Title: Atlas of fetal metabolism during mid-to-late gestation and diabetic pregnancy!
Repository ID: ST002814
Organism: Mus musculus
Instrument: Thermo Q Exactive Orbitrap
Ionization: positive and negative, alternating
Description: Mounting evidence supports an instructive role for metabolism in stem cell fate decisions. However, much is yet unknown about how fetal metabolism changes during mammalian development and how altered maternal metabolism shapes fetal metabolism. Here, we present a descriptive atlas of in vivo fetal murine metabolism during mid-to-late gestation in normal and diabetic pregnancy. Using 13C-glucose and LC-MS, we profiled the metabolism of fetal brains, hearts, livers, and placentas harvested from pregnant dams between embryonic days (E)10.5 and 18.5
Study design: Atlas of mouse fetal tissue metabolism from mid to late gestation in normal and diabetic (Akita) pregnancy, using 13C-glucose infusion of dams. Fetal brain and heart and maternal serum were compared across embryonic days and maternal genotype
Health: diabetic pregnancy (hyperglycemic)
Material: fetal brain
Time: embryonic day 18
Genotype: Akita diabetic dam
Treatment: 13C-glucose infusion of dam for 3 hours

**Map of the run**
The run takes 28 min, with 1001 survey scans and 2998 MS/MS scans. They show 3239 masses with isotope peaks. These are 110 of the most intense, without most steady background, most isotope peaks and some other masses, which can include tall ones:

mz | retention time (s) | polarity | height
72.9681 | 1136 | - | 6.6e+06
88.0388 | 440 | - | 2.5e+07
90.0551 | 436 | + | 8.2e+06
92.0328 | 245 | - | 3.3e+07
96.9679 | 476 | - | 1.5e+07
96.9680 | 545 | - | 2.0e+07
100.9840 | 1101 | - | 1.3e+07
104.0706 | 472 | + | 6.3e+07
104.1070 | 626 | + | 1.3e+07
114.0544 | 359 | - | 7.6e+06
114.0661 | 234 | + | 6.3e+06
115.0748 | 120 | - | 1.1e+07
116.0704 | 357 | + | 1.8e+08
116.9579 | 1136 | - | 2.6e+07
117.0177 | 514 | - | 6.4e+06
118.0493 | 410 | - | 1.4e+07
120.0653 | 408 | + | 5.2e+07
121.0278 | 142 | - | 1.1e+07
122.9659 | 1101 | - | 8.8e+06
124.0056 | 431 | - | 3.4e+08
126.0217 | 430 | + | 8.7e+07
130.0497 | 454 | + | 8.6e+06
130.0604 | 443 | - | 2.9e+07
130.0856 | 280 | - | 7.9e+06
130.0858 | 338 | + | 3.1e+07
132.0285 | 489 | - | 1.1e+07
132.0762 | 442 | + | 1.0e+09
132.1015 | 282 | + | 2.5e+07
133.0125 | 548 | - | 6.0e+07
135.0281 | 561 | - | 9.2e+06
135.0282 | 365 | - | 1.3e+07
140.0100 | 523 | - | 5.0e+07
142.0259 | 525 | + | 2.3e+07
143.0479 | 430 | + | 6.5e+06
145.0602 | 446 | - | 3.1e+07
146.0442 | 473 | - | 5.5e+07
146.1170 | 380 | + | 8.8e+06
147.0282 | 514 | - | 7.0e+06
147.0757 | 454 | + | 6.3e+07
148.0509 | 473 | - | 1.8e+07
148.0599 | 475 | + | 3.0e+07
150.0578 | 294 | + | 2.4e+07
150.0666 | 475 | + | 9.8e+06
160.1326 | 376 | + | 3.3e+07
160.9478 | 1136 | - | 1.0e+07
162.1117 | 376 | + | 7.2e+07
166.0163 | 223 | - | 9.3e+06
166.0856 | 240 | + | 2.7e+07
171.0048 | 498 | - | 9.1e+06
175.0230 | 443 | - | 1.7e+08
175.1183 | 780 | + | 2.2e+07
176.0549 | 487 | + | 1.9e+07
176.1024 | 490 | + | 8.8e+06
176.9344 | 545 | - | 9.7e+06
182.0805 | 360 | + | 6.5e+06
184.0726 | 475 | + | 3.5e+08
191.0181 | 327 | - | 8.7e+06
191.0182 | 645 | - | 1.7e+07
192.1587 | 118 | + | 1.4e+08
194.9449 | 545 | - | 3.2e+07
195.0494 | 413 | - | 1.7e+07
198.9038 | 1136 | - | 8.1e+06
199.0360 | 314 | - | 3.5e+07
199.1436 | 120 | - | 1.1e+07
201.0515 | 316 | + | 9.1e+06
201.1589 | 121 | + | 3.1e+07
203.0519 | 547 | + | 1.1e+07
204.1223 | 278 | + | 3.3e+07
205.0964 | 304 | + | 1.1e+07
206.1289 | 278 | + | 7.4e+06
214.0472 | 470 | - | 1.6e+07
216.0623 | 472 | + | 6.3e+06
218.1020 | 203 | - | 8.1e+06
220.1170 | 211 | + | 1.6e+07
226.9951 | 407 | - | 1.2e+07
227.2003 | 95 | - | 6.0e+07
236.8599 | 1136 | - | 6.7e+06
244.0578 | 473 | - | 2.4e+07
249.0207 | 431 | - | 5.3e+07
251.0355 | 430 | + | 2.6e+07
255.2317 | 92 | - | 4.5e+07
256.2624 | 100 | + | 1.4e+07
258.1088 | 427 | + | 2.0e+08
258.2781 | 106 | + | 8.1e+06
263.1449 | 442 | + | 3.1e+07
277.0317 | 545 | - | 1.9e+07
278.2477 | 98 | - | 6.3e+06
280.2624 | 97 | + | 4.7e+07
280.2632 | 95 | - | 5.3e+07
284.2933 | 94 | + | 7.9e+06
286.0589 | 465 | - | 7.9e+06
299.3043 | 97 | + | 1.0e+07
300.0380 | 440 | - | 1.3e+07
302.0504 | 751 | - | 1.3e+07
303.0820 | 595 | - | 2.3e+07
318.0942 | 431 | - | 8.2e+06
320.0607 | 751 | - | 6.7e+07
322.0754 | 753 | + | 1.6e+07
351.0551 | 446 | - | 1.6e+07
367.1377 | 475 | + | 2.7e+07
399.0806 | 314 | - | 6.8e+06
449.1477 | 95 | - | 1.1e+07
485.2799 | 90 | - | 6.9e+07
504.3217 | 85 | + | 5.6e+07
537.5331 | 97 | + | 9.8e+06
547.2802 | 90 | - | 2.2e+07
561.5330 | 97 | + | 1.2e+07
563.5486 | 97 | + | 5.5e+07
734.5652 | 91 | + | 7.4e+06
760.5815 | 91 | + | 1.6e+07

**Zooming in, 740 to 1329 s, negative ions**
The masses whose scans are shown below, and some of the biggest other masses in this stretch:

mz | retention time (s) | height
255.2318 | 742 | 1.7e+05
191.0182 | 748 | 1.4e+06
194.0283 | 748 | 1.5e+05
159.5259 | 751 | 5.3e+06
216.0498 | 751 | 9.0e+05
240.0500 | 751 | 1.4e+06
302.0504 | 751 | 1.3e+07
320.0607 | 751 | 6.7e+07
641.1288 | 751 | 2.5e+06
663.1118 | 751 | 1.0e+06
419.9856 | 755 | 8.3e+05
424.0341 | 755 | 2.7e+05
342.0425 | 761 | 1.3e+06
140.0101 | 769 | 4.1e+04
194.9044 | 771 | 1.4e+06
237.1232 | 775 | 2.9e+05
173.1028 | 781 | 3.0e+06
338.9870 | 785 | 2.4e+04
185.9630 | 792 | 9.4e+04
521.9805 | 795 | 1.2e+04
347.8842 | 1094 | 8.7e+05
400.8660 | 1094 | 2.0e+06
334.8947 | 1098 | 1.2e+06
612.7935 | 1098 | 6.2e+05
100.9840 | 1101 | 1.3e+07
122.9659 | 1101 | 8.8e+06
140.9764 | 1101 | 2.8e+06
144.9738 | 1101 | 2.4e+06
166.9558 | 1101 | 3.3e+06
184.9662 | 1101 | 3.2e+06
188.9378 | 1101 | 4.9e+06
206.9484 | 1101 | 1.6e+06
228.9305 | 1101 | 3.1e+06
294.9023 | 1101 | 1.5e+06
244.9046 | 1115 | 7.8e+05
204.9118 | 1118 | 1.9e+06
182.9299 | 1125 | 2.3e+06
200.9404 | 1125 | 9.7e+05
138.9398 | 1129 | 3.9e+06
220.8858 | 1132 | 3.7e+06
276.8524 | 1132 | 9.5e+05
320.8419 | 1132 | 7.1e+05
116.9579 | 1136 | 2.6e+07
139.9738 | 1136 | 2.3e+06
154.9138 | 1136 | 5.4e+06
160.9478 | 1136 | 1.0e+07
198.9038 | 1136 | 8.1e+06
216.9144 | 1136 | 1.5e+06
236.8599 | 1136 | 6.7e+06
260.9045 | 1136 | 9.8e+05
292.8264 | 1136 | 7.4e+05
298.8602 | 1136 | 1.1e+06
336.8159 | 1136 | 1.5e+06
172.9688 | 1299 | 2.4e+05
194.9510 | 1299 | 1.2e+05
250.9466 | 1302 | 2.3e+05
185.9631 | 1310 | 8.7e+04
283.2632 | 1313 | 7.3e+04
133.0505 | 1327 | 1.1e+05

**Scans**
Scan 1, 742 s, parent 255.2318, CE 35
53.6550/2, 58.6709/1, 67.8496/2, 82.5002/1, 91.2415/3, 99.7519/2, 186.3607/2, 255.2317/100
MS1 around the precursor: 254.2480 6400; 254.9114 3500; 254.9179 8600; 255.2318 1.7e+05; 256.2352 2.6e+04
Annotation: Best ion formula, uncertain: C16H31O2-. A better scan would help confirm this.

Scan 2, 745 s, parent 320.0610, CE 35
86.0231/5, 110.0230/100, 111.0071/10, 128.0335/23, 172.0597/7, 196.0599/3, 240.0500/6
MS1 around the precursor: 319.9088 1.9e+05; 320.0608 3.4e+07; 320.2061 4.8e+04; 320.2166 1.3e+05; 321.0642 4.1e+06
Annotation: Best ion formula, uncertain: C11H14NO10-. Another ion of the same compound would help confirm this.

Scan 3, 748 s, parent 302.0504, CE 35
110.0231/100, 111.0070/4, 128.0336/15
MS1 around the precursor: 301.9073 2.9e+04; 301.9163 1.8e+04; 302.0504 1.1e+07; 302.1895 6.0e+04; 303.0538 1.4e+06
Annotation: The ion is C11H12NO9-. Another ion of the same compound would help confirm this.

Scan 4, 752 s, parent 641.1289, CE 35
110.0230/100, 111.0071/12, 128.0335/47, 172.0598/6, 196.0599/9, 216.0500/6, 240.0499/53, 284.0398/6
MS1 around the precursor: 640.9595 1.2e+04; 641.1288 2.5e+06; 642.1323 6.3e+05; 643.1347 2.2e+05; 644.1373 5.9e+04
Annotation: Comes out with scan 2, and the two masses fit one molecule, C11H15NO10, as [M-H]- there and [2M-H]- here. The ion is then C22H29N2O20-.

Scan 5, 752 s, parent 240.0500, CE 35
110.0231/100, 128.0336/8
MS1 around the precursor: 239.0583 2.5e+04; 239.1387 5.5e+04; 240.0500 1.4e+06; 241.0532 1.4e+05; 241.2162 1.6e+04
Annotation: The ion is C10H10NO6-. A better scan would help confirm this.

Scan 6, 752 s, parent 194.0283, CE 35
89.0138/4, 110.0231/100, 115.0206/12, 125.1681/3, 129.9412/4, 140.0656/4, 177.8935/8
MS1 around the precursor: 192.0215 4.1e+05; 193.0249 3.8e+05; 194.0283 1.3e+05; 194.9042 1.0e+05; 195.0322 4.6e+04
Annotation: Likely inorganic or metal-containing ion. A better scan would help confirm this. Confidence 0.78.

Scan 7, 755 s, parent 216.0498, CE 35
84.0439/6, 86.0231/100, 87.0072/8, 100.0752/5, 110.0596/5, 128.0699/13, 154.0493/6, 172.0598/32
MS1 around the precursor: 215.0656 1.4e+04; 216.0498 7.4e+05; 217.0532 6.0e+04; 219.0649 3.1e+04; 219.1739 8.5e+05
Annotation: Ion C8H10NO6-, likely [M-H]- of C8H11NO6; structure open.

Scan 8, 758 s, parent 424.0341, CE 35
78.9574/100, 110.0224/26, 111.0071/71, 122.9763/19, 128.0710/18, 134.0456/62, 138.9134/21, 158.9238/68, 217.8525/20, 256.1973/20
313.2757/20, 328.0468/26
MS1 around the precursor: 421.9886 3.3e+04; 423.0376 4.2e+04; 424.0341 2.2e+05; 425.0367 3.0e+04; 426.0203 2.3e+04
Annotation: Likely inorganic or metal-containing ion. A better scan would help confirm this. Confidence 0.78.

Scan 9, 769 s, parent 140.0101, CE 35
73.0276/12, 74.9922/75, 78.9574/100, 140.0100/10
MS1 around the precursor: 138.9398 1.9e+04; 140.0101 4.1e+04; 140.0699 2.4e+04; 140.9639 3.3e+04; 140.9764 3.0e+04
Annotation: Best ion formula, uncertain: C4H2N3O3-. May be an in-source fragment. Some main peaks are unassigned, so the spectrum may be mixed.

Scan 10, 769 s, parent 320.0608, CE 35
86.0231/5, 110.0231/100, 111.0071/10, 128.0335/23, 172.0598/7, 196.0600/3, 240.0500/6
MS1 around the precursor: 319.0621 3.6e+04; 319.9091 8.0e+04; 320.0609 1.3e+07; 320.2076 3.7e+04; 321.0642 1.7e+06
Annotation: Best ion formula, uncertain: C11H14NO10-. Another ion of the same compound would help confirm this.

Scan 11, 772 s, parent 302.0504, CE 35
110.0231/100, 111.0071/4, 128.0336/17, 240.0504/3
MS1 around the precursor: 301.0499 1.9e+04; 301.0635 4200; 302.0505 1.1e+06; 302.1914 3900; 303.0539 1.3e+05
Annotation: The ion is C11H12NO9-. Another ion of the same compound would help confirm this.

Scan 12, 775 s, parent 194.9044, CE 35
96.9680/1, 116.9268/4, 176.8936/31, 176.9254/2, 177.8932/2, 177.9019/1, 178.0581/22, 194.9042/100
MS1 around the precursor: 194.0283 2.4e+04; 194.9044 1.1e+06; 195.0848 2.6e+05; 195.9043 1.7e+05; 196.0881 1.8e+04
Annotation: Likely inorganic or metal-containing ion. Confidence 0.80.

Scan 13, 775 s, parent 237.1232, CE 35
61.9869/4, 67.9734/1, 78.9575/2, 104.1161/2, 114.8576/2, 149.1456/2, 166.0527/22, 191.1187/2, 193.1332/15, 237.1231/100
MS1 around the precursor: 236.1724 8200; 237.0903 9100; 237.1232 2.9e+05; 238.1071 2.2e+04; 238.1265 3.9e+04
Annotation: Best ion formula, uncertain: C12H17N2O3-. A better scan would help confirm this.

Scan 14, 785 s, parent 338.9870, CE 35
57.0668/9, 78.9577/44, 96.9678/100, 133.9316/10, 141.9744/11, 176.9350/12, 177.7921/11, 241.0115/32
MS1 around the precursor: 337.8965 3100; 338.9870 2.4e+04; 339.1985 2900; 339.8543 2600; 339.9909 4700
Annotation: The ion is C6H13O12P2-. A better scan would help confirm this. Some main peaks are unassigned, so the spectrum may be mixed.

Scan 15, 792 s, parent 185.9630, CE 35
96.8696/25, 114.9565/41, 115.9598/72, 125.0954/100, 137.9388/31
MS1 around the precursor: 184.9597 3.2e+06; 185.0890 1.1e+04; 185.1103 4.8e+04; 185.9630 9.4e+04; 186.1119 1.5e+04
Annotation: Likely inorganic or metal-containing ion. Confidence 0.80.

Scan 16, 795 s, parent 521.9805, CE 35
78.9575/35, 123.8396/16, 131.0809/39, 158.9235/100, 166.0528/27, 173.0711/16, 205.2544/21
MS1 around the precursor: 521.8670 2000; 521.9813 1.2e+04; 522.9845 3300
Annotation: The ion is C10H15N5O14P3-. Some main peaks are unassigned, so the spectrum may be mixed.

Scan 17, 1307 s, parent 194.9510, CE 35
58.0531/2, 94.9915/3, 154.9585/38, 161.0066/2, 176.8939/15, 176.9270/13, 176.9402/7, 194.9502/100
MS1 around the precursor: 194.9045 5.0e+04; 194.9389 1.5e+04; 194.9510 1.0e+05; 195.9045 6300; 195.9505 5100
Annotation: Likely inorganic or metal-containing ion. Confidence 0.80.

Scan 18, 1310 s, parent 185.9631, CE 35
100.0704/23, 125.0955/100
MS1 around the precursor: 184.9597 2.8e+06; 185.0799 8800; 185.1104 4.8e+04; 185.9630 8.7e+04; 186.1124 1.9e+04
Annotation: Likely inorganic or metal-containing ion. A better scan would help confirm this. Confidence 0.78.

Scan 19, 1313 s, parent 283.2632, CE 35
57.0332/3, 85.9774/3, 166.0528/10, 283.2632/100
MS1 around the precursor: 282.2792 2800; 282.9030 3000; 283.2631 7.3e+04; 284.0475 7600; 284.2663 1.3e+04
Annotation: The ion is C18H35O2-.

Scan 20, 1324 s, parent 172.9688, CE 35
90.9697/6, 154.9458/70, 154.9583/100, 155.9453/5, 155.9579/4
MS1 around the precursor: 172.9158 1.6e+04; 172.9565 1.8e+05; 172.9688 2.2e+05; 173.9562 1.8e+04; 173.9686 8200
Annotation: Likely inorganic or metal-containing ion. Confidence 0.80. The spectrum may be mixed.

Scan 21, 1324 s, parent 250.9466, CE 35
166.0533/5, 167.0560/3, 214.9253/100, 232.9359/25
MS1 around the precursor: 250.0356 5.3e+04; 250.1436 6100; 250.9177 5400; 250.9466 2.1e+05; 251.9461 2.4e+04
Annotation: Likely inorganic or metal-containing ion. Confidence 0.80.

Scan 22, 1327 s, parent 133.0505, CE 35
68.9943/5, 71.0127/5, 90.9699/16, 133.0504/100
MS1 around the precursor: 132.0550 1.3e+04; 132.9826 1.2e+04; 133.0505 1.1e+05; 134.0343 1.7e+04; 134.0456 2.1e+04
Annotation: The ion is C5H9O4-. A better scan would help confirm this.

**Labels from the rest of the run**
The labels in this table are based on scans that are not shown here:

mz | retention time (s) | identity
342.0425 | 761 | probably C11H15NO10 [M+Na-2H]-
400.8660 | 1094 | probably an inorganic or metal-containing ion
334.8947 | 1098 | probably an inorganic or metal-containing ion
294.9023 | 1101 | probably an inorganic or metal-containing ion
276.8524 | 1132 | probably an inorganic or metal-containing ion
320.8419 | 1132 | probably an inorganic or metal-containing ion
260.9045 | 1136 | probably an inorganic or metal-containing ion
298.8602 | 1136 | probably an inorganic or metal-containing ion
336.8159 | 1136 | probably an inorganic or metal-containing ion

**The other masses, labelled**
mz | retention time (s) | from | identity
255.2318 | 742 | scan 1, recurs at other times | tentatively C16H31O2- (perhaps background, or a peak's tail)
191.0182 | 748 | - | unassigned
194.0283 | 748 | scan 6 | probably an inorganic or metal-containing ion
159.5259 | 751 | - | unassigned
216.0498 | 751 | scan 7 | probably C8H11NO6 [M-H]-
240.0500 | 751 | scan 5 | probably C10H10NO6-
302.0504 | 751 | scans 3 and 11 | probably C11H12NO9-
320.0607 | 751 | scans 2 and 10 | tentatively C11H14NO10-, which with 641.1288 and 663.1118 fits [M-H]- of C11H15NO10
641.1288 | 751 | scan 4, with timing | probably [2M-H]- of the molecule that gives 320.0607 (tentatively C11H15NO10)
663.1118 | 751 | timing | probably [2M+Na-2H]- of the molecule that gives 320.0607 (tentatively C11H15NO10)
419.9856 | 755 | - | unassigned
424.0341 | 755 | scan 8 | probably an inorganic or metal-containing ion
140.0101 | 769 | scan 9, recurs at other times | tentatively C4H2N3O3- (the spectrum may be mixed) (perhaps background, or a peak's tail)
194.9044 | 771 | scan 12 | probably an inorganic or metal-containing ion
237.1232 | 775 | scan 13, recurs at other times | tentatively C12H17N2O3- (perhaps background, or a peak's tail)
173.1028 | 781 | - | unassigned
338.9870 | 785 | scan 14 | probably C6H13O12P2- (the spectrum may be mixed)
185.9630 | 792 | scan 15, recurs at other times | probably an inorganic or metal-containing ion (perhaps background, or a peak's tail)
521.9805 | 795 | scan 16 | probably C10H15N5O14P3- (the spectrum may be mixed)
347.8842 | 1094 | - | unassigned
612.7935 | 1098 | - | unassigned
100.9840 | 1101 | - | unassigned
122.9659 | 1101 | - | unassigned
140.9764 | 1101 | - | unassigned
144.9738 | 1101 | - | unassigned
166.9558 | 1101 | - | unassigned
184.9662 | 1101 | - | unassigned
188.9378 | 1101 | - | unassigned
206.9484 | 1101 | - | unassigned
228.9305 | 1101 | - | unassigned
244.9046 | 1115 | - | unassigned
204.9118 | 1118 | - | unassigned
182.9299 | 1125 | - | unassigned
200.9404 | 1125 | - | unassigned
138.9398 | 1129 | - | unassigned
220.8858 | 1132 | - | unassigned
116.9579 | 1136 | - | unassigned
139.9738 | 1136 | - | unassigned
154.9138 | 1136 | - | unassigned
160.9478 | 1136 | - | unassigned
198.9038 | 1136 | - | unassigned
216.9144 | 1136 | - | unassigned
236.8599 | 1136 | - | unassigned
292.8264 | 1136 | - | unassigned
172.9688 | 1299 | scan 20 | probably an inorganic or metal-containing ion
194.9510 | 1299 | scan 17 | probably an inorganic or metal-containing ion
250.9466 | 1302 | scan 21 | probably an inorganic or metal-containing ion
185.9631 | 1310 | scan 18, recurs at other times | probably an inorganic or metal-containing ion (perhaps background, or a peak's tail)
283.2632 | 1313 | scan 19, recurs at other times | probably C18H35O2- (perhaps background, or a peak's tail)
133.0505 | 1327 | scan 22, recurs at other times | probably C5H9O4- (perhaps background, or a peak's tail)

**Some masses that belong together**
- At 751 s, 3 masses probably come from one molecule, C11H15NO10: 320.0607 [M-H]-, 641.1288 [2M-H]- and 663.1118 [2M+Na-2H]-.